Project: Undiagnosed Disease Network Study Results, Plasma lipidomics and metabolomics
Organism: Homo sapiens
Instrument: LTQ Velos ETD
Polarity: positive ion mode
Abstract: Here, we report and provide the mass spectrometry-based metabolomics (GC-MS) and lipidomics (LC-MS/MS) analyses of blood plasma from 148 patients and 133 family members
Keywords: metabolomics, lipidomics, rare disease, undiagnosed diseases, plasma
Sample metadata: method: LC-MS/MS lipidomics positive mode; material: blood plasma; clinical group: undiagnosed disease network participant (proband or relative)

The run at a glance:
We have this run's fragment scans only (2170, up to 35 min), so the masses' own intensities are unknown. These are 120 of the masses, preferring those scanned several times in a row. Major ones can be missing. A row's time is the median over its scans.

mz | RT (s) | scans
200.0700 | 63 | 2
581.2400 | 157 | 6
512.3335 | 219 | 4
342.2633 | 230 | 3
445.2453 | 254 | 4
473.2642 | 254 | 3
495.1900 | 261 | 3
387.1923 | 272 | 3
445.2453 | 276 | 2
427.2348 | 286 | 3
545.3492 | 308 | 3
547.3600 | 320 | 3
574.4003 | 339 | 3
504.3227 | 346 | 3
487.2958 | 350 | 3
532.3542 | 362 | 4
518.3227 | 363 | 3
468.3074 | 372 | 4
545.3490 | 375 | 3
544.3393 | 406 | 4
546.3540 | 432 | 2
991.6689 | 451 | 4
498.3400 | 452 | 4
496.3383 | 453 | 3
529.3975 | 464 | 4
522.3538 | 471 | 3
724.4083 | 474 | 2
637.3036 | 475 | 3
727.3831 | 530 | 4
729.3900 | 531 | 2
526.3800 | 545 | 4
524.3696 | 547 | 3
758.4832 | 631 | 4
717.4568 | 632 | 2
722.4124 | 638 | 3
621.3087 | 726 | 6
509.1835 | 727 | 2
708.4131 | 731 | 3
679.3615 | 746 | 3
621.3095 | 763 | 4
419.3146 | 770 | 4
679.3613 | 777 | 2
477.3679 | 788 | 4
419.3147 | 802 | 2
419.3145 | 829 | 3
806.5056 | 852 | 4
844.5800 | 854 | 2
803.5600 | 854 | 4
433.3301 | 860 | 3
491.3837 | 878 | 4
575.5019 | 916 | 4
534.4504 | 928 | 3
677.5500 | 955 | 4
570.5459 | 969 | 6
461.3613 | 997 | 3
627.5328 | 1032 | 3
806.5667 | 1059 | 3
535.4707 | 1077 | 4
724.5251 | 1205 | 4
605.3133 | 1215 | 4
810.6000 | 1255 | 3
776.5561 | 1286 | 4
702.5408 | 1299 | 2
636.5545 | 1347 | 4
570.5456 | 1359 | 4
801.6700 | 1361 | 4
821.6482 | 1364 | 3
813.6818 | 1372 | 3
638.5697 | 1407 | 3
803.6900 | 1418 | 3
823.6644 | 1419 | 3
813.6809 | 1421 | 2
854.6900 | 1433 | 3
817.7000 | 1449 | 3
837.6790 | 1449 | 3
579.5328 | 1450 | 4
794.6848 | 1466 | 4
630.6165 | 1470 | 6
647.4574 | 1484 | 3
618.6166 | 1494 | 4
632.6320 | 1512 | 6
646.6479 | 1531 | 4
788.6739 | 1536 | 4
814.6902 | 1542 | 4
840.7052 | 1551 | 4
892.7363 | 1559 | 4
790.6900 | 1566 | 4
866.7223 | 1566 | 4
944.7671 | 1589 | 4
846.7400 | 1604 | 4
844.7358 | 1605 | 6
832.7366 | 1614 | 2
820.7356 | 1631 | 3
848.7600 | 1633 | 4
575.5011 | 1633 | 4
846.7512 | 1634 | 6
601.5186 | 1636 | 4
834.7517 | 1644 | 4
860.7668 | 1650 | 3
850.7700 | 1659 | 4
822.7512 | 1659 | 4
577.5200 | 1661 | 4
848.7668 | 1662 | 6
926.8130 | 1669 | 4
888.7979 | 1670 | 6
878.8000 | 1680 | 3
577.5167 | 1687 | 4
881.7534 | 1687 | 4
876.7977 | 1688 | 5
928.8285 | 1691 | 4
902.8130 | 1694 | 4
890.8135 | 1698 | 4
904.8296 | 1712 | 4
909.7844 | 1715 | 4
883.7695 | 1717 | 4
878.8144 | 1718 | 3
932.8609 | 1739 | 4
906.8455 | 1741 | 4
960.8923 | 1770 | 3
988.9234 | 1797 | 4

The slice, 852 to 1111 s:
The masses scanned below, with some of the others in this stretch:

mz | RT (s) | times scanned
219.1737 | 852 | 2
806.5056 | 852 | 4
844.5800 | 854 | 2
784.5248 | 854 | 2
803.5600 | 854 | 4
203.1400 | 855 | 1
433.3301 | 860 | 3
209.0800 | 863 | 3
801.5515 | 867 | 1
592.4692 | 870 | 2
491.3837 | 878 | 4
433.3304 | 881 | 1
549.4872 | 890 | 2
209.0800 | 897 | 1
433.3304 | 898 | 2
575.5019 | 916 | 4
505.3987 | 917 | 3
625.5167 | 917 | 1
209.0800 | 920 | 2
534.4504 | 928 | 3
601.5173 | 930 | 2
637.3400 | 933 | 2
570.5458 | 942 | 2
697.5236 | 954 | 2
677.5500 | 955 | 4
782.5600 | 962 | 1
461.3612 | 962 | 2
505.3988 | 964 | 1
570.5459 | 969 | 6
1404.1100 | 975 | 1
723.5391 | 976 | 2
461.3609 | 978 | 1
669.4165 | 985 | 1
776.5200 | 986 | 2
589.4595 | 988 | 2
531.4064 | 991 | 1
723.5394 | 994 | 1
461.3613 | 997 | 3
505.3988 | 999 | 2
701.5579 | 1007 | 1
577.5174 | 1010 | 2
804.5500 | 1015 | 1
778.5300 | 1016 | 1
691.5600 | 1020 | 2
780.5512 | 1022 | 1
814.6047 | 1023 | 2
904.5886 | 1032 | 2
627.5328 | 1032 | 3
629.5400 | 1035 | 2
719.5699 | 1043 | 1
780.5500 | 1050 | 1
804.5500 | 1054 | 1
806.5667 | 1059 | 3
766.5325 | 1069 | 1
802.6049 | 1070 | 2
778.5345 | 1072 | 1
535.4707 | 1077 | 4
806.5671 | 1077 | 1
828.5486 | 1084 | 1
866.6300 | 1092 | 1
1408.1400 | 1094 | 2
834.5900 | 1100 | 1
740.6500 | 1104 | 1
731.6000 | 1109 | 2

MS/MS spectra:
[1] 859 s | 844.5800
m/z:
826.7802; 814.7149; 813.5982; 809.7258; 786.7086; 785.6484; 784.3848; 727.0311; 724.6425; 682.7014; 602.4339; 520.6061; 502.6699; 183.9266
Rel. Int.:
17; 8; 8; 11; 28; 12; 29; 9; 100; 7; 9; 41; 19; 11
Best ion formula, uncertain: C49H83NO8P+. A better scan would help confirm this. Some main peaks are unassigned, so the spectrum may be mixed.

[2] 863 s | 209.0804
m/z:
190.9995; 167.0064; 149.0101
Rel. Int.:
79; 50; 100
Best ion formula, uncertain: C11H13O4+. A better scan would help confirm this. Some main peaks are unassigned, so the spectrum may be mixed.

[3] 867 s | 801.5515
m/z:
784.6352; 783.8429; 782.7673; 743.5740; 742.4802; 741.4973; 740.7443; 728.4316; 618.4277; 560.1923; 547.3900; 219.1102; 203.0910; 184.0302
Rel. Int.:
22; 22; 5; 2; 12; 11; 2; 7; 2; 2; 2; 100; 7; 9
Ion C48H73N4O6+, likely [M+NH4]+ of C48H69N3O6; structure open. Estimated probability 0.74. Class: Benzene and substituted derivatives. Another ion of the same compound would help confirm this.
Peak assignments: 203.0910 = C9H15O5+; 741.4973 = C47H67NO6+•; 742.4802 = C45H64N3O6+ loss of C3H9N

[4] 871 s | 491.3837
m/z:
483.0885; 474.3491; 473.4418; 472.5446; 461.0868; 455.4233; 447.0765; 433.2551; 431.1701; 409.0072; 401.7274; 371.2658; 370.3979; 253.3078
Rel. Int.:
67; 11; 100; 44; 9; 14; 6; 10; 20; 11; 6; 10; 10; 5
Best ion formula, uncertain: C29H51N2O4+. A better scan would help confirm this. Some main peaks are unassigned, so the spectrum may be mixed.

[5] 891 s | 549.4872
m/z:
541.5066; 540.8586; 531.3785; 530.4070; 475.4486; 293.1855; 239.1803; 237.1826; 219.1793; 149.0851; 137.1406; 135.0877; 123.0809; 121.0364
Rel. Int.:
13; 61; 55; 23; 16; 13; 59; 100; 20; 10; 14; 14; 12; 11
The ion is C35H65O4+. A better scan would help confirm this.

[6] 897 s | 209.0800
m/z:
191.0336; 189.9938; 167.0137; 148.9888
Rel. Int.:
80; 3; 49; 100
Best ion formula, uncertain: C11H13O4+. A better scan would help confirm this. Some main peaks are unassigned, so the spectrum may be mixed.

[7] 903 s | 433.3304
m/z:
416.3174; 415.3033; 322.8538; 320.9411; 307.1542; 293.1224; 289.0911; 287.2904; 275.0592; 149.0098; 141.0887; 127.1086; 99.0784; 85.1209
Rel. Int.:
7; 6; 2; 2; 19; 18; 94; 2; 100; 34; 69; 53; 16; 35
Best ion formula, uncertain: C27H45O4+. A better scan would help confirm this. Some main peaks are unassigned, so the spectrum may be mixed.

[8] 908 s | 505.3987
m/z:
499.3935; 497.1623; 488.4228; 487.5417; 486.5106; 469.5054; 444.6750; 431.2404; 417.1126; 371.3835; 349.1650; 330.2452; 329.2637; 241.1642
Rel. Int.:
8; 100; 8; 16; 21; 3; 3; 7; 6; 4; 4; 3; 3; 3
Best ion formula, uncertain: C30H53N2O4+. A better scan would help confirm this. Some main peaks are unassigned, so the spectrum may be mixed.

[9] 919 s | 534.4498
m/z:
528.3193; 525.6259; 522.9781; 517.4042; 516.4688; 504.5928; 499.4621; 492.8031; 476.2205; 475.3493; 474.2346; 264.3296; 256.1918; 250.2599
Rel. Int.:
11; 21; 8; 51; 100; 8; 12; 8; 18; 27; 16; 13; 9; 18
Best ion formula, uncertain: C33H60NO4+. A better scan would help confirm this. Some main peaks are unassigned, so the spectrum may be mixed.

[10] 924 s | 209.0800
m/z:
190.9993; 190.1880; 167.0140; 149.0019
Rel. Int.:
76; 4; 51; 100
Best ion formula, uncertain: C11H13O4+. Some main peaks are unassigned, so the spectrum may be mixed.

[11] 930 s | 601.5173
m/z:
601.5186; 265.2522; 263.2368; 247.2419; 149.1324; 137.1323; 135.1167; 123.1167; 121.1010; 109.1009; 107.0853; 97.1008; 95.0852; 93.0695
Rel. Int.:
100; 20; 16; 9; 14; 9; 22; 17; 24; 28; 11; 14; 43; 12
Ion C39H69O4+, likely [M+H-H2O]+ of C39H70O5; structure open. Estimated probability 0.84.
Peak assignments: 93.0695 = C7H9+; 95.0852 = C7H11+; 97.1008 = C7H13+; 107.0853 = C8H11+; 109.1009 = C8H13+; 121.1010 = C9H13+; 123.1167 = C9H15+; 135.1167 = C10H15+; 137.1323 = C10H17+; 149.1324 = C11H17+; 247.2419 = C18H31+; 263.2368 = C18H31O+; 265.2522 = C18H33O+; 601.5186 = C39H69O4+ precursor

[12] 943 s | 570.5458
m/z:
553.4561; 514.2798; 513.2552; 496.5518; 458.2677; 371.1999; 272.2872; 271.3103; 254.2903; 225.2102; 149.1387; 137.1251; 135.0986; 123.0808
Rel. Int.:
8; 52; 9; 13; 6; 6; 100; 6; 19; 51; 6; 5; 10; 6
By mass alone: 149.1387 C5H17N4O+, 123.0808 C8H11O+. Formula: undetermined. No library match.

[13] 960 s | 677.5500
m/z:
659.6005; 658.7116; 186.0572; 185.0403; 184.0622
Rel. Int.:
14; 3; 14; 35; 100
Best ion formula, uncertain: C37H76N2O6P+. The selected precursor is its M+2 isotope peak.

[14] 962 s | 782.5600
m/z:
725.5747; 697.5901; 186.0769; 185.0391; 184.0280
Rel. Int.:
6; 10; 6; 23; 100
Best ion formula, uncertain: C44H79NO8P+. The selected precursor is its M+2 isotope peak. Estimated probability 0.63.

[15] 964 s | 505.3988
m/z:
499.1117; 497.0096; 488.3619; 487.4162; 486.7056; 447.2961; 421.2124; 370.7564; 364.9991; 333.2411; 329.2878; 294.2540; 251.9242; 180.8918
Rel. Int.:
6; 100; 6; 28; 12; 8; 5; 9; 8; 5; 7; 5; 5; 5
Best ion formula, uncertain: C30H53N2O4+. A better scan would help confirm this. Some main peaks are unassigned, so the spectrum may be mixed.

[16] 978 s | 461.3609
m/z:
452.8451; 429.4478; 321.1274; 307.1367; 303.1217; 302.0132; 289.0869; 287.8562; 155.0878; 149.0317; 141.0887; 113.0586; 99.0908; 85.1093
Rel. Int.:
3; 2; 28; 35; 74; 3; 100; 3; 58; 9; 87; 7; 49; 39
Best ion formula, uncertain: C29H49O4+. A better scan would help confirm this. Some main peaks are unassigned, so the spectrum may be mixed.

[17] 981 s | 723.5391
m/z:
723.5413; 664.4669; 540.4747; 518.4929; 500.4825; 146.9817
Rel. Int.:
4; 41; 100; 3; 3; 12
Tentatively the lipid SM 34:2;O2 (C39H77N2O6P, [M+Na]+). Estimated probability 0.55.
Peak assignments: 146.9817 = C2H5NaO4P+; 664.4669 = C36H68NNaO6P+ loss of C3H9N; 723.5413 = C39H77N2NaO6P+ precursor

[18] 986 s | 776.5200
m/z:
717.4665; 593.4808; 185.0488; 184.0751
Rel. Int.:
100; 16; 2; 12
Best ion formula, uncertain: C44H75NO8P+.

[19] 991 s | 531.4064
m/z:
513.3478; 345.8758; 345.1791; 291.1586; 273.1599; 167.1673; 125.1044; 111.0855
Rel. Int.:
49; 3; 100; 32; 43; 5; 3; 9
Best ion formula, uncertain: C30H59O5S+. A better scan would help confirm this. Some main peaks are unassigned, so the spectrum may be mixed.

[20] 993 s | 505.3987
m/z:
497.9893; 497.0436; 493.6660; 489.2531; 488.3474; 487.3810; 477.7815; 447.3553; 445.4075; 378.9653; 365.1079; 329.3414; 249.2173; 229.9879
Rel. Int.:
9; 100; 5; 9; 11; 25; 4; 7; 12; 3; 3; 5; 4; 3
Best ion formula, uncertain: C30H53N2O4+. A better scan would help confirm this.

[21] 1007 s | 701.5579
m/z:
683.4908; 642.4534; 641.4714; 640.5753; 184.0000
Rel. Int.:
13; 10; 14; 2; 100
Probably SM 34:2;O2, C39H77N2O6P, as [M+H]+. A better scan would help confirm this. Estimated probability 0.86.
Peak assignments: 184.0000 = C3H7NO6P+

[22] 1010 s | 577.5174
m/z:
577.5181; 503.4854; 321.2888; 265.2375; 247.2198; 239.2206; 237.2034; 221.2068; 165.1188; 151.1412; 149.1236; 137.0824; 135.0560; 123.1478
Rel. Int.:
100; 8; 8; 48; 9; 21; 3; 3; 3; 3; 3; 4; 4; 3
The ion is C37H69O4+. A better scan would help confirm this.

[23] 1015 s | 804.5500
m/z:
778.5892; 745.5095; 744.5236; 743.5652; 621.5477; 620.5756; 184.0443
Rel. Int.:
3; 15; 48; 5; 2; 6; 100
Best ion formula, uncertain: C46H79NO8P+. A better scan would help confirm this.

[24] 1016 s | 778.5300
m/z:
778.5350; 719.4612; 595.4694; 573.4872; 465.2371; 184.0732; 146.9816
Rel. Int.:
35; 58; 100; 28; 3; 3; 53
Best ion formula, uncertain: C42H78NNaO8P+. Estimated probability 0.51. Class: Glycerophospholipids.
Peak assignments: 146.9816 = C2H5NaO4P+; 573.4872 = C37H65O4+; 719.4612 = C39H69NaO8P+ loss of C3H9N; 778.5350 = C42H78NNaO8P+ precursor

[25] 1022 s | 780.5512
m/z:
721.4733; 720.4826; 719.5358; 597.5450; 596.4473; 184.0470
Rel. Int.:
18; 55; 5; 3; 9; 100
Best ion formula, uncertain: C44H79NO8P+. A better scan would help confirm this.

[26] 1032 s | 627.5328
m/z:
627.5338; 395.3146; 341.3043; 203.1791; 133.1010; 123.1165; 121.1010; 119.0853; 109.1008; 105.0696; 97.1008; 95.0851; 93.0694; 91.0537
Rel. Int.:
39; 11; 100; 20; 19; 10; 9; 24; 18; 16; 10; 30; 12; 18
Best ion formula, uncertain: C41H71O4+.
Peak assignments: 91.0537 = C7H7+; 93.0694 = C7H9+; 95.0851 = C7H11+; 97.1008 = C7H13+; 105.0696 = C8H9+; 109.1008 = C8H13+; 119.0853 = C9H11+; 121.1010 = C9H13+; 123.1165 = C9H15+; 133.1010 = C10H13+; 203.1791 = C15H23+; 341.3043 = C21H41O3+; 395.3146 = C24H43O4+; 627.5338 = C41H71O4+ precursor

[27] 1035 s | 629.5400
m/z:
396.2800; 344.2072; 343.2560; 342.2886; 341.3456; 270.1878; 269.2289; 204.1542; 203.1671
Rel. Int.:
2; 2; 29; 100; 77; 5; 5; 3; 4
Best ion formula, uncertain: C41H71O4+. The selected precursor is its M+2 isotope peak.

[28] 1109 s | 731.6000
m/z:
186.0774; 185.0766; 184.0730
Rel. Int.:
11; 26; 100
The ion is C41H84N2O6P+. Estimated probability 1.00. Class: Sphingolipids.
Peak assignments: 184.0730 = C5H15NO4P+

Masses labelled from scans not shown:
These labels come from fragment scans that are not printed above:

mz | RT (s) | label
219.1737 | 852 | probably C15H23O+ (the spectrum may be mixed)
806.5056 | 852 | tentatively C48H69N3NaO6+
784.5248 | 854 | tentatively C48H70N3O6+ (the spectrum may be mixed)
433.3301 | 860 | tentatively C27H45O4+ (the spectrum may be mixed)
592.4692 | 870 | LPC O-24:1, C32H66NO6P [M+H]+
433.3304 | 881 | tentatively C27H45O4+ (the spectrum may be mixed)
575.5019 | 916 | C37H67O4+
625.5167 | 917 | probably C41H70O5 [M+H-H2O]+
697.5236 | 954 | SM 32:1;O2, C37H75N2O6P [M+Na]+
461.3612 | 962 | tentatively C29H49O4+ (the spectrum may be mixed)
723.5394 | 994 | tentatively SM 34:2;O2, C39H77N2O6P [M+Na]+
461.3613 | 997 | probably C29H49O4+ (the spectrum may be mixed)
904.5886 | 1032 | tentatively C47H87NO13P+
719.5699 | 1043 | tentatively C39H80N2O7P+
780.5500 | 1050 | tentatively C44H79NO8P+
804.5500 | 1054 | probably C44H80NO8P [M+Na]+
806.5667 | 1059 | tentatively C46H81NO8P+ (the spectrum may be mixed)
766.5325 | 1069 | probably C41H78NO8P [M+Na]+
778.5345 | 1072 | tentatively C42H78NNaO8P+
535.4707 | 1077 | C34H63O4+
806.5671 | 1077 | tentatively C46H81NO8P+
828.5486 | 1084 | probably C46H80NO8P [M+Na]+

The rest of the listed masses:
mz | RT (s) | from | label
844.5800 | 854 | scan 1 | tentatively C49H83NO8P+ (the spectrum may be mixed)
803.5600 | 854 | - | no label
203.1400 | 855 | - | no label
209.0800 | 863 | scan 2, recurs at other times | tentatively C11H13O4+ (the spectrum may be mixed) (perhaps background, or a peak's tail)
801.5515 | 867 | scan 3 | probably C48H69N3O6 [M+NH4]+
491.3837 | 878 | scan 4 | tentatively C29H51N2O4+ (the spectrum may be mixed)
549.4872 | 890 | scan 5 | probably C35H65O4+
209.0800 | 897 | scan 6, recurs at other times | tentatively C11H13O4+ (the spectrum may be mixed) (perhaps background, or a peak's tail)
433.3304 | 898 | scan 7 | tentatively C27H45O4+ (the spectrum may be mixed)
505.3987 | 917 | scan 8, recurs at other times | tentatively C30H53N2O4+ (the spectrum may be mixed) (perhaps background, or a peak's tail)
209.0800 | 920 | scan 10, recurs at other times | tentatively C11H13O4+ (the spectrum may be mixed) (perhaps background, or a peak's tail)
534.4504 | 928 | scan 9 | tentatively C33H60NO4+ (the spectrum may be mixed)
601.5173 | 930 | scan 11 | probably C39H70O5 [M+H-H2O]+
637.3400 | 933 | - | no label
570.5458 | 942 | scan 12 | no label
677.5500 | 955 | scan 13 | perhaps an isotope peak of C37H76N2O6P+
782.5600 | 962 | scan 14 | perhaps an isotope peak of C44H79NO8P+
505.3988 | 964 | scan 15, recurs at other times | tentatively C30H53N2O4+ (the spectrum may be mixed) (perhaps background, or a peak's tail)
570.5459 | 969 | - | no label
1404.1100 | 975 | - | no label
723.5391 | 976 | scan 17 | tentatively SM 34:2;O2, C39H77N2O6P [M+Na]+
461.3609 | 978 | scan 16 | tentatively C29H49O4+ (the spectrum may be mixed)
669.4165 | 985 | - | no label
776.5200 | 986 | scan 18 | tentatively C44H75NO8P+
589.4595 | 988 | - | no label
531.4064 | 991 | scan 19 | tentatively C30H59O5S+ (the spectrum may be mixed)
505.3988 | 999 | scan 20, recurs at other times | tentatively C30H53N2O4+ (perhaps background, or a peak's tail)
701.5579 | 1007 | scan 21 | likely SM 34:2;O2, C39H77N2O6P [M+H]+
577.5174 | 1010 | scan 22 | probably C37H69O4+
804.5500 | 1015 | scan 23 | tentatively C46H79NO8P+
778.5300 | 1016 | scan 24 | tentatively C42H78NNaO8P+
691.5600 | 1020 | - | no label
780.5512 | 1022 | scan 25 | tentatively C44H79NO8P+
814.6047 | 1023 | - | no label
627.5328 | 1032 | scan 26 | tentatively C41H71O4+
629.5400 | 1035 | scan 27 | perhaps an isotope peak of C41H71O4+
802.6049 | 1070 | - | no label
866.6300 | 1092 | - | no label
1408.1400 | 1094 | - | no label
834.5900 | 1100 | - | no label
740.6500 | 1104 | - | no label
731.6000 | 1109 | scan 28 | C41H84N2O6P+